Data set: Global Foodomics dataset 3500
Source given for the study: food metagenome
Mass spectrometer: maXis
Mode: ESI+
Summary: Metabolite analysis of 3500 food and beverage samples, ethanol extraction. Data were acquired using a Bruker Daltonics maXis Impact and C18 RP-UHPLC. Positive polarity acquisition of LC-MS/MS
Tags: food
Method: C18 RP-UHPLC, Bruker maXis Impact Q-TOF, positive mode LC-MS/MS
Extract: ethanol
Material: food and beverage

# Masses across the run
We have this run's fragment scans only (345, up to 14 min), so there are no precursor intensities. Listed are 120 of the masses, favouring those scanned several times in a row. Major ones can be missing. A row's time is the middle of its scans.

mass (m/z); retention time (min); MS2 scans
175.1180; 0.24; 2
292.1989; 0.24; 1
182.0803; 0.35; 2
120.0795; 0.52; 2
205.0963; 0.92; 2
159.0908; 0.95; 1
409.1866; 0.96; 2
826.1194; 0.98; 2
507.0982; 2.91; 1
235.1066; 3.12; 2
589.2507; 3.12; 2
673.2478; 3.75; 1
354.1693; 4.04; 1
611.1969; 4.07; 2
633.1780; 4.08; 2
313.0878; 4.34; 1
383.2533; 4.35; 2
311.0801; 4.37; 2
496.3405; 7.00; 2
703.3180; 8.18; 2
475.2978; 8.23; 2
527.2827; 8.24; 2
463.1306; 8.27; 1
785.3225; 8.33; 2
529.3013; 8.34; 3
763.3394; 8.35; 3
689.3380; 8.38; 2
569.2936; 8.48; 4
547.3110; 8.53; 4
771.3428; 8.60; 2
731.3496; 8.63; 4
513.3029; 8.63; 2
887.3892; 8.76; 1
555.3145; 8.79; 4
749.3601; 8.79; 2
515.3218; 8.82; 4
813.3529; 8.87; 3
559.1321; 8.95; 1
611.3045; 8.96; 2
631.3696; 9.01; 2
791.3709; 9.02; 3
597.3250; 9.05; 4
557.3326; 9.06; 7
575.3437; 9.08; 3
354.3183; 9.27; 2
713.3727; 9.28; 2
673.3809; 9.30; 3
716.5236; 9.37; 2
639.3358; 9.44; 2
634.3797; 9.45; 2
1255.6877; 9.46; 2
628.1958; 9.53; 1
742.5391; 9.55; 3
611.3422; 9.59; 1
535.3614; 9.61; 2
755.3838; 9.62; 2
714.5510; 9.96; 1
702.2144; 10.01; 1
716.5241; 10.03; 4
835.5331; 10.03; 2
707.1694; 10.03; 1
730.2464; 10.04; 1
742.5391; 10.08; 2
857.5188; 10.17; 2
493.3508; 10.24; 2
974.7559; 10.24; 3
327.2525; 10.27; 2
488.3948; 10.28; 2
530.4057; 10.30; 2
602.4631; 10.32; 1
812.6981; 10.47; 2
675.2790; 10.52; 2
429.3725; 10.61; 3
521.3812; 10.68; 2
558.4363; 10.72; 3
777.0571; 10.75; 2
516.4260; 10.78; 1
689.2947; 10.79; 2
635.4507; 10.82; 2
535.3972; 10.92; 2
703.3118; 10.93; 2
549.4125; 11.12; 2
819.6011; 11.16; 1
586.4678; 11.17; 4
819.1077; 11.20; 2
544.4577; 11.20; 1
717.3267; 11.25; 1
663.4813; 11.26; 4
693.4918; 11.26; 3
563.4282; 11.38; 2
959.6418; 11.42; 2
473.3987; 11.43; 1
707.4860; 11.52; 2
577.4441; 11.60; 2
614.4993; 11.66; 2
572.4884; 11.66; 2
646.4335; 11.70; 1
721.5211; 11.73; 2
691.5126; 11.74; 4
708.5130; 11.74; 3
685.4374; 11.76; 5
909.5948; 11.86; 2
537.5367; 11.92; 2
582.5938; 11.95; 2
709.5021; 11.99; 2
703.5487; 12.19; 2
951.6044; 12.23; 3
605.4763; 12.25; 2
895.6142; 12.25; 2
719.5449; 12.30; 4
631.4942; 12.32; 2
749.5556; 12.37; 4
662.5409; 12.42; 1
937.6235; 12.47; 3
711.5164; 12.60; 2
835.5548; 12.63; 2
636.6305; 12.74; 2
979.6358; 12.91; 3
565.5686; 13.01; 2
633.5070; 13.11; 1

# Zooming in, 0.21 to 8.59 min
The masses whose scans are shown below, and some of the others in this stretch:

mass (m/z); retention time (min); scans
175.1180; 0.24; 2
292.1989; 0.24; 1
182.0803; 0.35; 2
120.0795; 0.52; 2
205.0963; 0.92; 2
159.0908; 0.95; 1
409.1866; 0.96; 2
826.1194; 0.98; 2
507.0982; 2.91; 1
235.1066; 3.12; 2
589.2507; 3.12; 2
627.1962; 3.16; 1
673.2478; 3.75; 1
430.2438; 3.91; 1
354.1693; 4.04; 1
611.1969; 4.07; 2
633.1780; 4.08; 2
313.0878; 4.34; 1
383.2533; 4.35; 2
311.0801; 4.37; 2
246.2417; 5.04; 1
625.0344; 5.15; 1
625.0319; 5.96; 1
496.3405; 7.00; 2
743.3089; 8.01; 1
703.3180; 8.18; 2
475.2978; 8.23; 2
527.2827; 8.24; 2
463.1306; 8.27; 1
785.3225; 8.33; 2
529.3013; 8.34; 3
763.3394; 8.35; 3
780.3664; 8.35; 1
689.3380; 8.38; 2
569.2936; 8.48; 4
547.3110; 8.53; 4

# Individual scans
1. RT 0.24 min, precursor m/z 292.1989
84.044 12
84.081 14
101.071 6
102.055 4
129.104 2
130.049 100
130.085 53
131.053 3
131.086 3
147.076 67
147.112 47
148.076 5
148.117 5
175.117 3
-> Low-mass fragments fit 101.071 C4H9N2O+, 84.081 C5H10N+. Formula: undetermined. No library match.

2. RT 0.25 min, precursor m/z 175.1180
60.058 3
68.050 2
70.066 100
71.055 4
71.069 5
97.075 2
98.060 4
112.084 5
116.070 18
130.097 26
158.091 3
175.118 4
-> [M+H]+ of C6H14N4O2, probably Arginine, NC(N)=NCCCC(N)C(=O)O. Likely class: Carboxylic acids and derivatives.
Peaks: 70.066 C4H8N+; 116.070 C5H10NO2+ from *CCCC(N)C(=O)O; 130.097 C5H12N3O+; 175.118 precursor
Possible structures for C6H14N4O2 [M+H]+ (probability): 85% Arginine, NC(N)=NCCCC(N)C(=O)O; 15% not listed

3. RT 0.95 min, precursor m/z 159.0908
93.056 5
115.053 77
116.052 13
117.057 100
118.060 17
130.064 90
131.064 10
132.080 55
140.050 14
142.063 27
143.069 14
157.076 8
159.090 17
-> The ion is C10H11N2+. Likely class: Indoles and derivatives.
Peaks: 115.053 C9H7+; 130.064 C9H8N+; 132.080 C9H10N+; 142.063 C10H8N+; 159.090 precursor

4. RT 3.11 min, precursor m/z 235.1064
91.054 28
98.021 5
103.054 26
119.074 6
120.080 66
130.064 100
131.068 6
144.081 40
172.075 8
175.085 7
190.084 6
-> The ion is C12H15N2O3+. Likely class: Carboxylic acids and derivatives.
Peaks: 91.054 C7H7+; 98.021 C4H4NO2+; 103.054 C8H7+; 120.080 C8H10N+; 130.064 C9H8N+; 144.081 C10H10N+; 172.075 C11H10NO+; 175.085 C10H11N2O+; 190.084 C11H12NO2+
Possible structures for C12H14N2O3 [M+H]+ (probability): 7% 2-benzyl-6-oxo-1,3-diazinane-4-carboxylic acid, O=C1CC(C(=O)O)NC(Cc2ccccc2)N1; 5% O=C(O)CC1NCC(c2ccccc2)NC1=O (in silico); 88% not listed

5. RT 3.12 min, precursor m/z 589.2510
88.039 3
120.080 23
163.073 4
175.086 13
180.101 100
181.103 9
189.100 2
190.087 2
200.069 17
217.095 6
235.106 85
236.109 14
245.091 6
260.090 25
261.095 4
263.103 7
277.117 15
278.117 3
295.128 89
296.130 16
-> The ion is C28H37N4O10+. Likely class: Carboxylic acids and derivatives.
Peaks: 120.080 C8H10N+; 175.086 C10H11N2O+; 180.101 C10H14NO2+; 200.069 C12H10NO2+; 217.095 C12H13N2O2+; 235.106 C12H15N2O3+; 245.091 C13H13N2O3+; 260.090 C14H14NO4+; 277.117 C14H17N2O4+; 295.128 C14H19N2O5+

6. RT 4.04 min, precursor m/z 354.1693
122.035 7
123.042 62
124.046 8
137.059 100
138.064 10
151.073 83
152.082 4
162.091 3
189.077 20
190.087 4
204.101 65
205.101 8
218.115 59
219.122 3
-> Ion formula probably C21H24NO4+.
Peaks: 123.042 C7H7O2+; 137.059 C8H9O2+; 151.073 C9H11O2+; 190.087 C11H12NO2+; 204.101 C12H14NO2+; 205.101 C16H13+; 218.115 C13H16NO2+

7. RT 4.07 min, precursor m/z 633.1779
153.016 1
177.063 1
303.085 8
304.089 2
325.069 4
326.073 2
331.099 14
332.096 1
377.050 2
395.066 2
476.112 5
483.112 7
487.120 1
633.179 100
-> [M+Na]+ of C28H34O15; probably Neohesperidin, COc1ccc(C2CC(=O)c3c(O)cc(OC4OC(CO)C(O)C(O)C4OC4OC(C)C(O)C(O)C4O)cc3O2)cc1O or a near isomer. Likely class: Flavonoids.
Possible structures for C28H34O15 [M+Na]+ (probability): 9% Neohesperidin, COc1ccc(C2CC(=O)c3c(O)cc(OC4OC(CO)C(O)C(O)C4OC4OC(C)C(O)C(O)C4O)cc3O2)cc1O; 6% Hesperidin, COc1ccc(C2CC(=O)c3c(O)cc(OC4OC(COC5OC(C)C(O)C(O)C5O)C(O)C(O)C4O)cc3O2)cc1O; 6% COc1cc(C2CC(=O)c3c(O)cc(OC4OC(CO)C(O)C(O)C4OC4OC(C)C(O)C(O)C4O)cc3O2)ccc1O; 6% COc1ccc(C=CC(=O)c2c(O)cc(OC3OC(CO)C(O)C(O)C3OC3OC(C)C(O)C(O)C3O)cc2O)cc1O; 4% Clematin, COc1cc(C2CC(=O)c3c(O)cc(OC4OC(COC5OC(C)C(O)C(O)C5O)C(O)C(O)C4O)cc3O2)ccc1O; 69% not listed

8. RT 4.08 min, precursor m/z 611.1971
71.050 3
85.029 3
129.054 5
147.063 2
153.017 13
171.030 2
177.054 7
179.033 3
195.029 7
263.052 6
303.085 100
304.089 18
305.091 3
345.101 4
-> Comes out with scan 7, and the two masses fit one molecule, C28H34O15, as [M+Na]+ there and [M+H]+ here. From this scan alone: [M+H]+ of C28H34O15; a weak lead is Hesperidin, COc1ccc(C2CC(=O)c3c(O)cc(OC4OC(COC5OC(C)C(O)C(O)C5O)C(O)C(O)C4O)cc3O2)cc1O or something close to it. Likely class: Flavonoids.
Peaks: 129.054 C6H9O3+; 153.017 C7H5O4+; 177.054 C10H9O3+; 195.029 C9H7O5+; 263.052 C13H11O6+; 303.085 C16H15O6+

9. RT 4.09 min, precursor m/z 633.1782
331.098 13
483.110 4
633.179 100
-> [M+Na]+ of C28H34O15; probably Hesperidin, COc1ccc(C2CC(=O)c3c(O)cc(OC4OC(COC5OC(C)C(O)C(O)C5O)C(O)C(O)C4O)cc3O2)cc1O or a near isomer. Likely class: Flavonoids.
Possible structures for C28H34O15 [M+Na]+ (probability): 18% Hesperidin, COc1ccc(C2CC(=O)c3c(O)cc(OC4OC(COC5OC(C)C(O)C(O)C5O)C(O)C(O)C4O)cc3O2)cc1O; 5% Clematin, COc1cc(C2CC(=O)c3c(O)cc(OC4OC(COC5OC(C)C(O)C(O)C5O)C(O)C(O)C4O)cc3O2)ccc1O; 3% Neohesperidin, COc1ccc(C2CC(=O)c3c(O)cc(OC4OC(CO)C(O)C(O)C4OC4OC(C)C(O)C(O)C4O)cc3O2)cc1O; 74% not listed

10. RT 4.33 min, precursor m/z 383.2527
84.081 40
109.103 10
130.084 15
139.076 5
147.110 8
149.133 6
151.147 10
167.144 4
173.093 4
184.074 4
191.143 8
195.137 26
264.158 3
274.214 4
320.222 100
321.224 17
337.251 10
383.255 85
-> Low-mass fragments fit 149.133 C11H17+, 84.081 C5H10N+. Possible markers: 84.081 (lysine or pipecolate immonium). Formula: undetermined. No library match.

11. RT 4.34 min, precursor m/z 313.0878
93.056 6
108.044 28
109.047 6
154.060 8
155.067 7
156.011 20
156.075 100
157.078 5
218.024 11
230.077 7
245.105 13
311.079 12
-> Tentatively Sulfadimethoxine, COc1cc(NS(=O)(=O)c2ccc(N)cc2)nc(OC)n1 (C12H14N4O4S, [M+H]+). Likely class: Benzene and substituted derivatives. What was isolated is the M+2 isotope of that ion.

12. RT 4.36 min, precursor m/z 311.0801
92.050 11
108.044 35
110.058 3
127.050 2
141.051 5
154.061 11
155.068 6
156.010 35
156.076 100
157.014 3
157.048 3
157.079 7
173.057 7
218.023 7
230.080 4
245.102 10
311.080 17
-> [M+H]+ of C12H14N4O4S, probably Sulfadimethoxine, COc1cc(NS(=O)(=O)c2ccc(N)cc2)nc(OC)n1. Likely class: Benzene and substituted derivatives.
Peaks: 92.050 C6H6N+ from *c1ccc(N)cc1; 108.044 C6H6NO+; 154.061 C6H8N3O2+ from *Nc1cc(OC)nc(OC)n1; 156.010 C6H6NO2S+ from *S(=O)(=O)c1ccc(N)cc1; 156.076 C6H10N3O2+ from *Nc1cc(OC)nc(OC)n1; 218.023 C6H8N3O4S+ from *S(=O)(=O)Nc1cc(OC)nc(OC)n1; 245.102 C12H13N4O2+; 311.080 precursor
Possible structures for C12H14N4O4S [M+H]+ (probability): 79% Sulfadimethoxine, COc1cc(NS(=O)(=O)c2ccc(N)cc2)nc(OC)n1; 9% sulphamoprine, COc1cc(OC)nc(NS(=O)(=O)c2ccc(N)cc2)n1; 5% Sulfadoxine, COc1ncnc(NS(=O)(=O)c2ccc(N)cc2)c1OC; 7% not listed

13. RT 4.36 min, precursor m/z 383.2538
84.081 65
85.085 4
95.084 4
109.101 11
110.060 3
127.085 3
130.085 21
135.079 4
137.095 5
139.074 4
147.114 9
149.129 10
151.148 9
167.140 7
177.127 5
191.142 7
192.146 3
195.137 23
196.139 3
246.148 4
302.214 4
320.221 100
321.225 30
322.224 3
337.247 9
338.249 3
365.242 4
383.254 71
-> Formula candidates: C20H35N2O5+, score 0.82. If right, neutral C20H34N2O5, [M+H]+. Under C20H35N2O5+: assigned product ions: 337.247 C19H33N2O3+, 320.221 C19H30NO3+, 195.137 C12H19O2+, 191.142 C13H19O+, 177.127 C12H17O+, 151.148 C11H19+, 149.129 C6H17N2O2+, 137.095 C9H13O+, 135.079 C9H11O+, 130.085 C6H12NO2+, 109.101 C8H13+, 84.081 C5H10N+. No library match.

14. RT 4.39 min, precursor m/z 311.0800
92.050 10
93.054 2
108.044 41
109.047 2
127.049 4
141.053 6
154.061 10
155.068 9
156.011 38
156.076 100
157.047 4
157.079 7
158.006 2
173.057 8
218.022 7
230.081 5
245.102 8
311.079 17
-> [M+H]+ of C12H14N4O4S, probably Sulfadimethoxine, COc1cc(NS(=O)(=O)c2ccc(N)cc2)nc(OC)n1. Likely class: Benzene and substituted derivatives.
Peaks: 92.050 C6H6N+ from *c1ccc(N)cc1; 108.044 C6H6NO+; 127.049 C5H7N2O2+; 154.061 C6H8N3O2+ from *Nc1cc(OC)nc(OC)n1; 156.011 C6H6NO2S+ from *S(=O)(=O)c1ccc(N)cc1; 156.076 C6H10N3O2+ from *Nc1cc(OC)nc(OC)n1; 218.022 C6H8N3O4S+ from *S(=O)(=O)Nc1cc(OC)nc(OC)n1; 245.102 C12H13N4O2+; 311.079 precursor
Possible structures for C12H14N4O4S [M+H]+ (probability): 79% Sulfadimethoxine, COc1cc(NS(=O)(=O)c2ccc(N)cc2)nc(OC)n1; 9% sulphamoprine, COc1cc(OC)nc(NS(=O)(=O)c2ccc(N)cc2)n1; 5% Sulfadoxine, COc1ncnc(NS(=O)(=O)c2ccc(N)cc2)c1OC; 7% not listed

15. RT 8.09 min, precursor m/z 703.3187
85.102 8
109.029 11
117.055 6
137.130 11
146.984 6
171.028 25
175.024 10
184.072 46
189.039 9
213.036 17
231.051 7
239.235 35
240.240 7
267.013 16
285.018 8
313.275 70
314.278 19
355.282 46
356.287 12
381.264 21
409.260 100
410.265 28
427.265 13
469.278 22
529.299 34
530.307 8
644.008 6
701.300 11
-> Low-mass fragments fit 85.102 C6H13+. Formula candidates: C33H51O16+, score 0.21. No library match.

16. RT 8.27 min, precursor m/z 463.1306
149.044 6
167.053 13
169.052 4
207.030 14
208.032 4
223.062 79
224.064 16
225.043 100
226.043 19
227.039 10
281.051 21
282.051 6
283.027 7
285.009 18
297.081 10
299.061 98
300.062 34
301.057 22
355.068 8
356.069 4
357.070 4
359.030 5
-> Formula: undetermined. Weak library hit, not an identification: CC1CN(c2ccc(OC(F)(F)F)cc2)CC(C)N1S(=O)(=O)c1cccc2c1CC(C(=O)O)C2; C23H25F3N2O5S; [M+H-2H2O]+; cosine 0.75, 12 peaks.

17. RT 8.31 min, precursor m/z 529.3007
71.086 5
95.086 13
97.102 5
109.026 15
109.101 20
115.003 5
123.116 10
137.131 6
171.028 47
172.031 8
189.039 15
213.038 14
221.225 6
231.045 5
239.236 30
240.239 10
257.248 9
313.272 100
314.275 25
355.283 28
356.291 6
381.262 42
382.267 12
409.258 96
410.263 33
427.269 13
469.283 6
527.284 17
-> Low-mass fragments fit 95.086 C7H11+, 71.086 C5H11+. Formula candidates: C27H45O10+, score 0.33. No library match.

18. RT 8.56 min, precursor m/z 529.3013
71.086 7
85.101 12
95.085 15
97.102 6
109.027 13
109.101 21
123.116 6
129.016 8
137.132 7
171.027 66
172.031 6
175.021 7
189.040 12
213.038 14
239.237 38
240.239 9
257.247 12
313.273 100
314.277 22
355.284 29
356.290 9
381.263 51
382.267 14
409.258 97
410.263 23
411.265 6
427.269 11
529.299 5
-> The ion is C27H45O10+. This ion alone may not settle the call.
Peaks: 71.086 C5H11+; 85.101 C6H13+; 95.085 C7H11+; 97.102 C7H13+; 109.027 C6H5O2+; 109.101 C8H13+; 123.116 C9H15+; 129.016 C5H5O4+; 137.132 C10H17+; 171.027 C7H7O5+; 175.021 C6H7O6+; 189.040 C7H9O6+; 213.038 C9H9O6+; 239.237 C16H31O+; 257.247 C16H33O2+; 313.273 C19H37O3+; 355.284 C21H39O4+; 381.263 C22H37O5+; 409.258 C23H37O6+; 427.269 C23H39O7+; 529.299 precursor

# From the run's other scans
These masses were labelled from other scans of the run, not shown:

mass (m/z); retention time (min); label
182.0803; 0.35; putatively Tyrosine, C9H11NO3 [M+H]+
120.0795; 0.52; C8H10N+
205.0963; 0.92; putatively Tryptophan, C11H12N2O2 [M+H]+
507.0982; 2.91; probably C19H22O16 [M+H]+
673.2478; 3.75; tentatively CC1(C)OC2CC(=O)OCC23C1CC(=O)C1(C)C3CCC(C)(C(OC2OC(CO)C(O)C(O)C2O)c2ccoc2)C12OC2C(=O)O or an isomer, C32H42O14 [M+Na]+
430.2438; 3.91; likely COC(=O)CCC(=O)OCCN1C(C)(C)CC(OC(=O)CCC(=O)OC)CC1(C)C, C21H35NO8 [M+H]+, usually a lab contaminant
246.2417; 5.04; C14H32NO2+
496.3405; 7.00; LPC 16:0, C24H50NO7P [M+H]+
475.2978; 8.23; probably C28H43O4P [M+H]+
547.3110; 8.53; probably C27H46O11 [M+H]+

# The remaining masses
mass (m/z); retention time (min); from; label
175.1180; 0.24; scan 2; likely Arginine, C6H14N4O2 [M+H]+
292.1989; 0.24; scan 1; unknown
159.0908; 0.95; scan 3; C10H11N2+
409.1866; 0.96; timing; probably [2M+H]+ of the molecule that gives 205.0963 (putatively Tryptophan)
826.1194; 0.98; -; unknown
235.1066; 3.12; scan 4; C12H15N2O3+
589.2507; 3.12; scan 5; C28H37N4O10+
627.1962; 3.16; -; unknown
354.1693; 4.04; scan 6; tentatively C21H24NO4+
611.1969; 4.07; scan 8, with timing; tentatively Hesperidin or an isomer, C28H34O15 [M+H]+, though it may just be [M+H]+ of the molecule that gives 633.1780 (likely Neohesperidin or an isomer)
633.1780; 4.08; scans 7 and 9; likely Neohesperidin or an isomer, C28H34O15 [M+Na]+
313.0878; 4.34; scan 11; perhaps an isotope peak of C12H15N4O4S+
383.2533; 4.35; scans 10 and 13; unknown
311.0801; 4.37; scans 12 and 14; likely Sulfadimethoxine, C12H14N4O4S [M+H]+, often an added standard
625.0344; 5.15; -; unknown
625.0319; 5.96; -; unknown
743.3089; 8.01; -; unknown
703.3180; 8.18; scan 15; unknown
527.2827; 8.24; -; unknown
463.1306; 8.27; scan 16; unknown
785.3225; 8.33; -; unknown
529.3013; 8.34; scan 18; probably C27H45O10+
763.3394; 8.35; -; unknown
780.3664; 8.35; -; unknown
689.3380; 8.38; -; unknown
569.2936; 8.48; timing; probably [M+Na]+ of the molecule that gives 547.3110 (C27H46O11)

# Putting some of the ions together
- At 0.92 min, 2 masses probably come from one molecule, putatively Tryptophan (C11H12N2O2): 205.0963 [M+H]+ and 409.1866 [2M+H]+.
- At 8.53 min, 2 masses probably come from one molecule, C27H46O11: 547.3110 [M+H]+ and 569.2936 [M+Na]+.